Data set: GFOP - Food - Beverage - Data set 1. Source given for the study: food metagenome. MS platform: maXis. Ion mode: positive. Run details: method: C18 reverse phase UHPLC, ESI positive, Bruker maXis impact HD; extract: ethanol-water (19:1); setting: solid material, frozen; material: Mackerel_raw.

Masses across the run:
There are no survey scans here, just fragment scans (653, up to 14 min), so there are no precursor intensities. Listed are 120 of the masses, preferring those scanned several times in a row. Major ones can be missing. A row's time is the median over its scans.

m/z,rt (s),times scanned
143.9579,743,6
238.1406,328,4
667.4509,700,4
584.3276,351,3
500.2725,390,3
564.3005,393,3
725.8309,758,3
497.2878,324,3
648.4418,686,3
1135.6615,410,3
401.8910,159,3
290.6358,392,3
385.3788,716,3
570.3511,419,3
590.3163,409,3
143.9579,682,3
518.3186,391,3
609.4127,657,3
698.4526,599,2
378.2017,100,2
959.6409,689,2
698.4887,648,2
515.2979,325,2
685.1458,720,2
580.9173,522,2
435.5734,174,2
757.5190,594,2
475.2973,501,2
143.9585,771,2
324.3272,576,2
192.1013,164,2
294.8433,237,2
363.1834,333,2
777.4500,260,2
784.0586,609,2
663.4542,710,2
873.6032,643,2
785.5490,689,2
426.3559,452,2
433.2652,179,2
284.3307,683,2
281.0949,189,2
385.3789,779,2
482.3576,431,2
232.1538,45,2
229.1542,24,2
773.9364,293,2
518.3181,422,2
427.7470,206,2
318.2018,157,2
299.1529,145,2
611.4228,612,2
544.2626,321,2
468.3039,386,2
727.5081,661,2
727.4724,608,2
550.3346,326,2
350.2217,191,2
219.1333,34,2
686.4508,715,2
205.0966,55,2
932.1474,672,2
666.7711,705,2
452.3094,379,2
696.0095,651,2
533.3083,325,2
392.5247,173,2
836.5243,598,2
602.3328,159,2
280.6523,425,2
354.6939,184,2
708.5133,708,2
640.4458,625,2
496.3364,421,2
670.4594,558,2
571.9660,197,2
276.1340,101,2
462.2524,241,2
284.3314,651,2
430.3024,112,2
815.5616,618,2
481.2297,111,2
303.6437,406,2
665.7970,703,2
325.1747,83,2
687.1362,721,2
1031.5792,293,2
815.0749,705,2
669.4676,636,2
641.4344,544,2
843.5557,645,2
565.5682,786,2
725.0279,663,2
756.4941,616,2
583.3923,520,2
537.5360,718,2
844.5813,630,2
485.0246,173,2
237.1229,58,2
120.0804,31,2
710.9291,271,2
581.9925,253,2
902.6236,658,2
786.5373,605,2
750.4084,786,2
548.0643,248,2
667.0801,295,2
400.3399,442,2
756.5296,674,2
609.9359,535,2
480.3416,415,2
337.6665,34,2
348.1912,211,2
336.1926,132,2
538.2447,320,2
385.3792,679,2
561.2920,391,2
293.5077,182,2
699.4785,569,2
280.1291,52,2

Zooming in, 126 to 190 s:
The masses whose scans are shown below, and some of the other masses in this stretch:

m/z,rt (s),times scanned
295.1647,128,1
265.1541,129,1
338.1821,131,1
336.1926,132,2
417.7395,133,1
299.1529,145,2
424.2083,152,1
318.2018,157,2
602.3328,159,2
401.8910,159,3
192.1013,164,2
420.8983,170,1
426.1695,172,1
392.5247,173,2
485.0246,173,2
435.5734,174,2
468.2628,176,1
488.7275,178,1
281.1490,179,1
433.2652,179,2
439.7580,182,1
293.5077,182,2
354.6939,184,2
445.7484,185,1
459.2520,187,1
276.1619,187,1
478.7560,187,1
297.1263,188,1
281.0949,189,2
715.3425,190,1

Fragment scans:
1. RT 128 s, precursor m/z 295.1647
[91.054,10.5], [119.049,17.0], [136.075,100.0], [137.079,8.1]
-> H-Tyr-Leu-OH, C15H22N2O4, [M+H]+, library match (level 2). SMILES CC(C)CC(NC(=O)C(N)Cc1ccc(O)cc1)C(=O)O Could also be H-Tyr-Ile-OH (CCC(C)C(NC(=O)C(N)Cc1ccc(O)cc1)C(=O)O). Belongs to Organic acids and derivatives > Carboxylic acids and derivatives.
Peak formulas, by exact mass:
- m/z 136.075 C8H10NO+
- m/z 119.049 C8H7O+
- m/z 91.054 C7H7+

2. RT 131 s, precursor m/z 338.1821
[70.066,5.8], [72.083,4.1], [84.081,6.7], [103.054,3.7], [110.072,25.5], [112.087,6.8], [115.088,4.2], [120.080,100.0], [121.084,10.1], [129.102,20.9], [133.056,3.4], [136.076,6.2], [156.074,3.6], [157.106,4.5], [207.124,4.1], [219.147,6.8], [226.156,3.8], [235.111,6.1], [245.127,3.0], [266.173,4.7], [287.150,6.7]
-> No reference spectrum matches. No confident formula. Fragments with one fitting formula: 84.081 C5H10N+, 70.066 C4H8N+.

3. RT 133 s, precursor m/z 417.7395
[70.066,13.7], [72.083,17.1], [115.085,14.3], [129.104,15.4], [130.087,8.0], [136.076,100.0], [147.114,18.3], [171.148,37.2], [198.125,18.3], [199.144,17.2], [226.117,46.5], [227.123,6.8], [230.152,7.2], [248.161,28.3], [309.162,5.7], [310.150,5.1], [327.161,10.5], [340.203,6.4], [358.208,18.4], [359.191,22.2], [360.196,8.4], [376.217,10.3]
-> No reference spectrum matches. No confident formula. Fragments with one fitting formula: 115.085 C5H11N2O+, 70.066 C4H8N+.

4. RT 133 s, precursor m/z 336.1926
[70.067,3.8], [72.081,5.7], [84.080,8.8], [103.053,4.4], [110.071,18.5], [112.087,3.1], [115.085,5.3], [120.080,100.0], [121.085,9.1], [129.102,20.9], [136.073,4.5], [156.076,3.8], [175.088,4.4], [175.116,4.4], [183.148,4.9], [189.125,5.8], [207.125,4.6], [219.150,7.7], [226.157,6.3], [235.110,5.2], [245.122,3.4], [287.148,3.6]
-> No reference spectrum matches. Tentative formulas, best first: C14H30N3O4S+ 0.09. Fragments with one fitting formula: 115.085 C5H11N2O+, 84.080 C5H10N+, 72.081 C4H10N+.

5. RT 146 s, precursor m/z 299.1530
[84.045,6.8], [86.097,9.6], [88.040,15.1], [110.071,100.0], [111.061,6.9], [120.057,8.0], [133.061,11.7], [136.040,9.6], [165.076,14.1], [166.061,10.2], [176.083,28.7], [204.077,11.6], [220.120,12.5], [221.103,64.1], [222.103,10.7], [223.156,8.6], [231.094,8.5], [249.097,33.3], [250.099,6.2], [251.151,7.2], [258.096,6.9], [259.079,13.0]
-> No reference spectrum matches. No confident formula. Fragments with one fitting formula: 88.040 C3H6NO2+, 86.097 C5H12N+, 84.045 C4H6NO+.

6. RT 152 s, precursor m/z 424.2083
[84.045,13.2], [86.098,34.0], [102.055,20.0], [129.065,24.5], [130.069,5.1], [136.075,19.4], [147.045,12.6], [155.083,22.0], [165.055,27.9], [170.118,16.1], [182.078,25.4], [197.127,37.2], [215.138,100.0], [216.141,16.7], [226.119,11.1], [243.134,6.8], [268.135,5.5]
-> Tentatively Glu-Leu-Tyr, CC(C)CC(NC(=O)C(N)CCC(=O)O)C(=O)NC(Cc1ccc(O)cc1)C(=O)O or a related isomer (C20H29N3O7, [M+H]+). Class: Polypeptides.
Chance of each structure for C20H29N3O7 [M+H]+:
- Glu-Leu-Tyr, CC(C)CC(NC(=O)C(N)CCC(=O)O)C(=O)NC(Cc1ccc(O)cc1)C(=O)O: 8%
- Glu-Ile-Tyr, CCC(C)C(NC(=O)C(N)CCC(=O)O)C(=O)NC(Cc1ccc(O)cc1)C(=O)O: 5%
- other: 87%
Peak formulas, by exact mass:
- m/z 268.135 C10H22NO7+
- m/z 215.138 C10H19N2O3+
- m/z 197.127 C10H17N2O2+
- m/z 170.118 C9H16NO2+
- m/z 165.055 C9H9O3+
- m/z 155.083 C12H11+
- m/z 147.045 C9H7O2+
- m/z 136.075 C8H10NO+
- m/z 129.065 C5H9N2O2+
- m/z 102.055 C4H8NO2+
- m/z 84.045 C4H6NO+

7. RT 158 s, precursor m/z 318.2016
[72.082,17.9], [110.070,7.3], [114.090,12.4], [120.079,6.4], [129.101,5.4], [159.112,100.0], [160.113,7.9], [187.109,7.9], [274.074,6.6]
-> Likely formula C14H27N3O5 ([M+H]+, ion C14H28N3O5+). Class: Carboxylic acids and derivatives.
Chance of each structure for C14H27N3O5 [M+H]+:
- Ser-Val-Leu, CC(C)CC(NC(=O)C(NC(=O)C(N)CO)C(C)C)C(=O)O: 14%
- Ser-Val-Ile, CCC(C)C(NC(=O)C(NC(=O)C(N)CO)C(C)C)C(=O)O: 7%
- other: 79%
Peak formulas, by exact mass:
- m/z 159.112 C7H15N2O2+
- m/z 129.101 C6H13N2O+
- m/z 120.079 C8H10N+
- m/z 114.090 C6H12NO+
- m/z 110.070 C5H8N3+
- m/z 72.082 C4H10N+

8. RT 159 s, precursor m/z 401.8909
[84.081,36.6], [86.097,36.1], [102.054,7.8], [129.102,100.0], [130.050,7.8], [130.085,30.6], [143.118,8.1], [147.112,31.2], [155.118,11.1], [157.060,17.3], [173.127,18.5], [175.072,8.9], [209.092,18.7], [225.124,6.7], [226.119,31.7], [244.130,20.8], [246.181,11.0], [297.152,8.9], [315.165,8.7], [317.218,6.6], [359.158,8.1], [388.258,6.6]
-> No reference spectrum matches. No confident formula. Fragments with one fitting formula: 102.054 C4H8NO2+, 86.097 C5H12N+, 84.081 C5H10N+. Commonly read as 86.097 (leucine or isoleucine immonium), 84.081 (lysine or pipecolate immonium), though other structures fit.

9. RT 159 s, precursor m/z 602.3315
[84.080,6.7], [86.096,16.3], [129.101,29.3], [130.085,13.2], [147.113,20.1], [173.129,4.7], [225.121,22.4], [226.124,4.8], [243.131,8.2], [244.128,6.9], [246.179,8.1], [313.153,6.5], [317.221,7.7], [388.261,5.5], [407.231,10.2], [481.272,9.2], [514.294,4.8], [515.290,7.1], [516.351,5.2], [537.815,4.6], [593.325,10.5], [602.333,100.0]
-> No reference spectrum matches. No confident formula. Fragments with one fitting formula: 86.096 C5H12N+, 84.080 C5H10N+. Commonly read as 86.096 (leucine or isoleucine immonium), 84.080 (lysine or pipecolate immonium), though other structures fit.

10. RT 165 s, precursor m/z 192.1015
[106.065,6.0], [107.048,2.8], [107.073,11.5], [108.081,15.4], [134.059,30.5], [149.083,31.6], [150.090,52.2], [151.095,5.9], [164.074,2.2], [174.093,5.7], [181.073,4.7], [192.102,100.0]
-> Ion formula C11H14NO2+; adduct and structure open. Class: Pyridines and derivatives.
Peak formulas, by exact mass:
- m/z 192.102 C11H14NO2+ (precursor)
- m/z 150.090 C9H12NO+
- m/z 134.059 C8H8NO+
- m/z 108.081 C7H10N+
- m/z 107.048 C7H7O+
- m/z 106.065 C7H8N+

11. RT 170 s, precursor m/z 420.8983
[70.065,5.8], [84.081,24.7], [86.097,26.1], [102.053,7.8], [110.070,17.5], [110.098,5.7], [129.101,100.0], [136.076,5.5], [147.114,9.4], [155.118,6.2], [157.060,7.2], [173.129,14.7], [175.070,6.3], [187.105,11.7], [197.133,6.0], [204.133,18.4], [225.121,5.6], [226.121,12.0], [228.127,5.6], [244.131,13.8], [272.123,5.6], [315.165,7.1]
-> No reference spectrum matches. No confident formula. Fragments with one fitting formula: 102.053 C4H8NO2+, 86.097 C5H12N+, 84.081 C5H10N+, 70.065 C4H8N+. Commonly read as 86.097 (leucine or isoleucine immonium), 84.081 (lysine or pipecolate immonium), though other structures fit.

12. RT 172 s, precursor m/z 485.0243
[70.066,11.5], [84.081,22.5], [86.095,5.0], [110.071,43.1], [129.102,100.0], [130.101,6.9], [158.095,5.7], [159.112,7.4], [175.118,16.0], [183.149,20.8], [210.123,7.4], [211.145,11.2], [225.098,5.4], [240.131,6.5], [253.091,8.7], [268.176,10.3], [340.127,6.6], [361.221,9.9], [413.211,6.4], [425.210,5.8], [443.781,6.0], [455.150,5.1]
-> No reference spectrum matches. No confident formula. Fragments with one fitting formula: 86.095 C5H12N+, 84.081 C5H10N+, 70.066 C4H8N+. Commonly read as 84.081 (lysine or pipecolate immonium), though other structures fit.

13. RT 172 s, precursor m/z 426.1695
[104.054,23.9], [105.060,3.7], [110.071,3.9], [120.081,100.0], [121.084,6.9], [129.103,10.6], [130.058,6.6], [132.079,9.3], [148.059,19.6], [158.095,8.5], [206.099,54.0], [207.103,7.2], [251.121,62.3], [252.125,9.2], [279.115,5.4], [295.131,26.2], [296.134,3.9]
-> [M+H]+ of C19H27N3O6S; probably Met-Phe-Glu, CSCCC(N)C(=O)NC(Cc1ccccc1)C(=O)NC(CCC(=O)O)C(=O)O or a near isomer.
Peak formulas, by exact mass:
- m/z 279.115 C14H19N2O2S+
- m/z 158.095 C11H12N+
- m/z 148.059 C5H10NO4+
- m/z 132.079 C9H10N+
- m/z 129.103 C6H13N2O+
- m/z 120.081 C8H10N+
- m/z 104.054 C4H10NS+

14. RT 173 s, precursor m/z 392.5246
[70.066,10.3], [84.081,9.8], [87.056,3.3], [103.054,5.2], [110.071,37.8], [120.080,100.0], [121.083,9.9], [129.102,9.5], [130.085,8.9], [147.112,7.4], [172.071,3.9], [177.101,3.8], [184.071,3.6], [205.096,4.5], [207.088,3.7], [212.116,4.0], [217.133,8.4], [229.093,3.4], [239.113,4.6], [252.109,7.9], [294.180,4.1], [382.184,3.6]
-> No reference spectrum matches. No confident formula. Fragments with one fitting formula: 84.081 C5H10N+, 70.066 C4H8N+.

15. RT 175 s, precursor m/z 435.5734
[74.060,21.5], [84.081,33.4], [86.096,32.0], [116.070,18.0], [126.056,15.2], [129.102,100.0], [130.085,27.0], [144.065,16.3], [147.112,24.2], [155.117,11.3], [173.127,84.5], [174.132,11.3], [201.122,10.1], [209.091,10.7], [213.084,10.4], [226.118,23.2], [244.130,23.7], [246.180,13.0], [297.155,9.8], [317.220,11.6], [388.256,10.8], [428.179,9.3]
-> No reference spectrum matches. No confident formula. Fragments with one fitting formula: 116.070 C5H10NO2+, 86.096 C5H12N+, 84.081 C5H10N+, 74.060 C3H8NO+. Commonly read as 86.096 (leucine or isoleucine immonium), 84.081 (lysine or pipecolate immonium), though other structures fit.

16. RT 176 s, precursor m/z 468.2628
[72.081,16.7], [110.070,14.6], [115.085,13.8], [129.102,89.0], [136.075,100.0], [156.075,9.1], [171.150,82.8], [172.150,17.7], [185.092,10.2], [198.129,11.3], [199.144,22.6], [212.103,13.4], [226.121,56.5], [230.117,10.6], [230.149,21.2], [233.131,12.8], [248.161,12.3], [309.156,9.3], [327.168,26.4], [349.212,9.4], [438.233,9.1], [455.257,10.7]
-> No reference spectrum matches. No confident formula. Fragments with one fitting formula: 115.085 C5H11N2O+, 72.081 C4H10N+.

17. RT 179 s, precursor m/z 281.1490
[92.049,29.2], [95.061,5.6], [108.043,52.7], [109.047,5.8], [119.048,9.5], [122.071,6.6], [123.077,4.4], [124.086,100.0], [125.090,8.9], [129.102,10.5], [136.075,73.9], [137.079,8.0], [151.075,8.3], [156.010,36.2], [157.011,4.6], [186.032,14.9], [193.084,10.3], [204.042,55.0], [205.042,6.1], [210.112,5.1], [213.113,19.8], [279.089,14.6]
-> Likely formula C14H20N2O4 ([M+H]+, ion C14H21N2O4+). Class: Carboxylic acids and derivatives.
Peak formulas, by exact mass:
- m/z 210.112 C11H16NO3+
- m/z 193.084 C11H13O3+
- m/z 151.075 C9H11O2+
- m/z 136.075 C8H10NO+
- m/z 129.102 C6H13N2O+
- m/z 123.077 C3H11N2O3+
- m/z 119.048 C8H7O+
- m/z 108.043 C6H6NO+
- m/z 95.061 C5H7N2+
- m/z 92.049 C6H6N+

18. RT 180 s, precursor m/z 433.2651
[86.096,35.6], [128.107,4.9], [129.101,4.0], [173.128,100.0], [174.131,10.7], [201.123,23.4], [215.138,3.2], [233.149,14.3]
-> Likely formula C19H36N4O7 ([M+H]+, ion C19H37N4O7+).
Chance of each structure for C19H36N4O7 [M+H]+:
- CC(C)CC(NC(=O)C(NC(=O)C(N)C(C)O)C(C)C)C(=O)NC(C(=O)O)C(C)O (in silico): 8%
- CCC(C)C(NC(=O)C(NC(=O)C(N)C(C)O)C(C)C)C(=O)NC(C(=O)O)C(C)O (in silico): 3%
- other: 89%
Peak formulas, by exact mass:
- m/z 201.123 C9H17N2O3+
- m/z 173.128 C8H17N2O2+
- m/z 129.101 C6H13N2O+
- m/z 128.107 C7H14NO+
- m/z 86.096 C5H12N+

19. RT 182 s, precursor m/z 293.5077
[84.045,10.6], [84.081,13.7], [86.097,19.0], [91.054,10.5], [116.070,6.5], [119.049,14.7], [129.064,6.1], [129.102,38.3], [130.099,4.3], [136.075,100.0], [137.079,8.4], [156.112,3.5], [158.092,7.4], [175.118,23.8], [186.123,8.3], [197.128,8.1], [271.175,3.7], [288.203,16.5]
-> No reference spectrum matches. No confident formula. Fragments with one fitting formula: 86.097 C5H12N+, 84.081 C5H10N+, 84.045 C4H6NO+. Commonly read as 86.097 (leucine or isoleucine immonium), though other structures fit.

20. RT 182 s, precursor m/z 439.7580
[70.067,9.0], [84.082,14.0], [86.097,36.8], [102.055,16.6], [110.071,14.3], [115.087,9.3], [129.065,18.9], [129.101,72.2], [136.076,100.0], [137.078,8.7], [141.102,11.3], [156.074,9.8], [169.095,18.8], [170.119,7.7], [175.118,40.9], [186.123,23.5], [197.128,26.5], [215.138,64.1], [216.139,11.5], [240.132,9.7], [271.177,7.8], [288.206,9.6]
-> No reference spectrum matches. No confident formula. Fragments with one fitting formula: 115.087 C5H11N2O+, 102.055 C4H8NO2+, 86.097 C5H12N+, 84.082 C5H10N+, 70.067 C4H8N+. Commonly read as 86.097 (leucine or isoleucine immonium), though other structures fit.

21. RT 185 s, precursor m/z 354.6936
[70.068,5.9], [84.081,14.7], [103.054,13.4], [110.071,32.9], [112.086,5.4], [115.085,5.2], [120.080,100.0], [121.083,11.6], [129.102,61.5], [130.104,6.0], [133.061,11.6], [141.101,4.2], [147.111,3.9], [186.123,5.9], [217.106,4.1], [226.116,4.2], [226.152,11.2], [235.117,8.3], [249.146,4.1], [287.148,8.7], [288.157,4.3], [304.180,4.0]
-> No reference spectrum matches. No confident formula. Fragments with one fitting formula: 115.085 C5H11N2O+, 84.081 C5H10N+.

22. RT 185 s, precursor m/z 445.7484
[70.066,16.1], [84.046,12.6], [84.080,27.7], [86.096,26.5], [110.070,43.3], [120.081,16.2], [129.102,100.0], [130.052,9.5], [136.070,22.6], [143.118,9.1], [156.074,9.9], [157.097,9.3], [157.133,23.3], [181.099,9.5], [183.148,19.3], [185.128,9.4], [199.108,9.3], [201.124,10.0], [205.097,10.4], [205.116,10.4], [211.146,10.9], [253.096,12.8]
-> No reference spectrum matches. No confident formula. Fragments with one fitting formula: 86.096 C5H12N+, 84.080 C5H10N+, 70.066 C4H8N+. Commonly read as 86.096 (leucine or isoleucine immonium), 84.080 (lysine or pipecolate immonium), 70.066 (proline immonium), though other structures fit.

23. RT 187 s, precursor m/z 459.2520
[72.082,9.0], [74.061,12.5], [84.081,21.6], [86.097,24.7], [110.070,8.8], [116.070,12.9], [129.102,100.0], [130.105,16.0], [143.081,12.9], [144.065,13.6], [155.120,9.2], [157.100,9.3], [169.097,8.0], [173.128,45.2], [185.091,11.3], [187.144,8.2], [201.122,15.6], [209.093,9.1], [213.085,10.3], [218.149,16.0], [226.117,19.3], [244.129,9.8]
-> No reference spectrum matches. No confident formula. Fragments with one fitting formula: 116.070 C5H10NO2+, 86.097 C5H12N+, 84.081 C5H10N+, 74.061 C3H8NO+, 72.082 C4H10N+. Commonly read as 86.097 (leucine or isoleucine immonium), 84.081 (lysine or pipecolate immonium), though other structures fit.

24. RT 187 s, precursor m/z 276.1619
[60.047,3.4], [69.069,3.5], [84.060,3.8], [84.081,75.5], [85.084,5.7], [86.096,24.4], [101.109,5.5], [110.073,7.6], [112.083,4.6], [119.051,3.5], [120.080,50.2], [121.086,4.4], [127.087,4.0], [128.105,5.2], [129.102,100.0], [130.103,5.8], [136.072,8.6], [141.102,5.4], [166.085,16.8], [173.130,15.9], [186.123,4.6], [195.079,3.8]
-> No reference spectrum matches. No confident formula. Fragments with one fitting formula: 86.096 C5H12N+, 84.081 C5H10N+. Commonly read as 86.096 (leucine or isoleucine immonium), 84.081 (lysine or pipecolate immonium), though other structures fit.

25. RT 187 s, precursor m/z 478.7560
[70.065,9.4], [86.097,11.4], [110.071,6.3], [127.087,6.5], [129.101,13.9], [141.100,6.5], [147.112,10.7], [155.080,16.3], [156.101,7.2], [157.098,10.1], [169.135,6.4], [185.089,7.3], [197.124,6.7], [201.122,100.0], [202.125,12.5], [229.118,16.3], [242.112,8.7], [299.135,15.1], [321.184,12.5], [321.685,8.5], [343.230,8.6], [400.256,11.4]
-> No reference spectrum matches. No confident formula. Fragments with one fitting formula: 86.097 C5H12N+, 70.065 C4H8N+.

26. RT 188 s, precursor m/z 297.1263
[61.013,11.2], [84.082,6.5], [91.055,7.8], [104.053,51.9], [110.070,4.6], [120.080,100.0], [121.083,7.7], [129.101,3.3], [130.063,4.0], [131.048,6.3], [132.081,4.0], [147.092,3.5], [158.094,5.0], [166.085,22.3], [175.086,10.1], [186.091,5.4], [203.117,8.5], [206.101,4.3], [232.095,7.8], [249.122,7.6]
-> [M+H]+ of C14H20N2O3S; probably H-Met-Phe-OH, CSCCC(N)C(=O)NC(Cc1ccccc1)C(=O)O or a near isomer. Class: Carboxylic acids and derivatives.
Chance of each structure for C14H20N2O3S [M+H]+:
- H-Met-Phe-OH, CSCCC(N)C(=O)NC(Cc1ccccc1)C(=O)O: 47%
- other: 53%
Peak formulas, by exact mass:
- m/z 249.122 C13H17N2O3+
- m/z 232.095 C13H14NO3+
- m/z 206.101 C12H16NS+
- m/z 203.117 C12H15N2O+
- m/z 175.086 C10H11N2O+
- m/z 166.085 C9H12NO2+
- m/z 158.094 C11H12N+
- m/z 131.048 C9H7O+
- m/z 130.063 C9H8N+
- m/z 120.080 C8H10N+
- m/z 104.053 C4H10NS+
- m/z 91.055 C7H7+
- m/z 84.082 C5H10N+

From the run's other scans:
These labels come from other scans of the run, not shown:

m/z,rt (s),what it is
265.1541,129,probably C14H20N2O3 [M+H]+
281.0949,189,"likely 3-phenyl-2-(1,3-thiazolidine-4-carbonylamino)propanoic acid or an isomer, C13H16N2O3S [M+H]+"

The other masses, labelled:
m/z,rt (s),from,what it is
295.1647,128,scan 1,"putatively H-Tyr-Leu-OH or an isomer, C15H22N2O4 [M+H]+"
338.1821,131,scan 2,unknown
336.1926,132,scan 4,unknown
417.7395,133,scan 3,unknown
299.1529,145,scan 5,unknown
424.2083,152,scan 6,"tentatively Glu-Leu-Tyr or an isomer, C20H29N3O7 [M+H]+"
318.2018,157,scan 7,probably C14H27N3O5 [M+H]+
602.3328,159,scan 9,unknown
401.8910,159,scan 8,unknown
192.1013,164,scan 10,C11H14NO2+
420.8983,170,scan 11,unknown
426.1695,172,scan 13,"likely Met-Phe-Glu or an isomer, C19H27N3O6S [M+H]+"
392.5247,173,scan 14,unknown
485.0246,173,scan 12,unknown
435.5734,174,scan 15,unknown
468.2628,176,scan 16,unknown
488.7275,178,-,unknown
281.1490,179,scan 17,probably C14H20N2O4 [M+H]+
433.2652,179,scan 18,probably C19H36N4O7 [M+H]+
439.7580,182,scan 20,unknown
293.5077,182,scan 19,unknown
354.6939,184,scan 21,unknown
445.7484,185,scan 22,unknown
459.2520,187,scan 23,unknown
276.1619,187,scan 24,unknown
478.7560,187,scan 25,unknown
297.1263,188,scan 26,"likely H-Met-Phe-OH or an isomer, C14H20N2O3S [M+H]+"
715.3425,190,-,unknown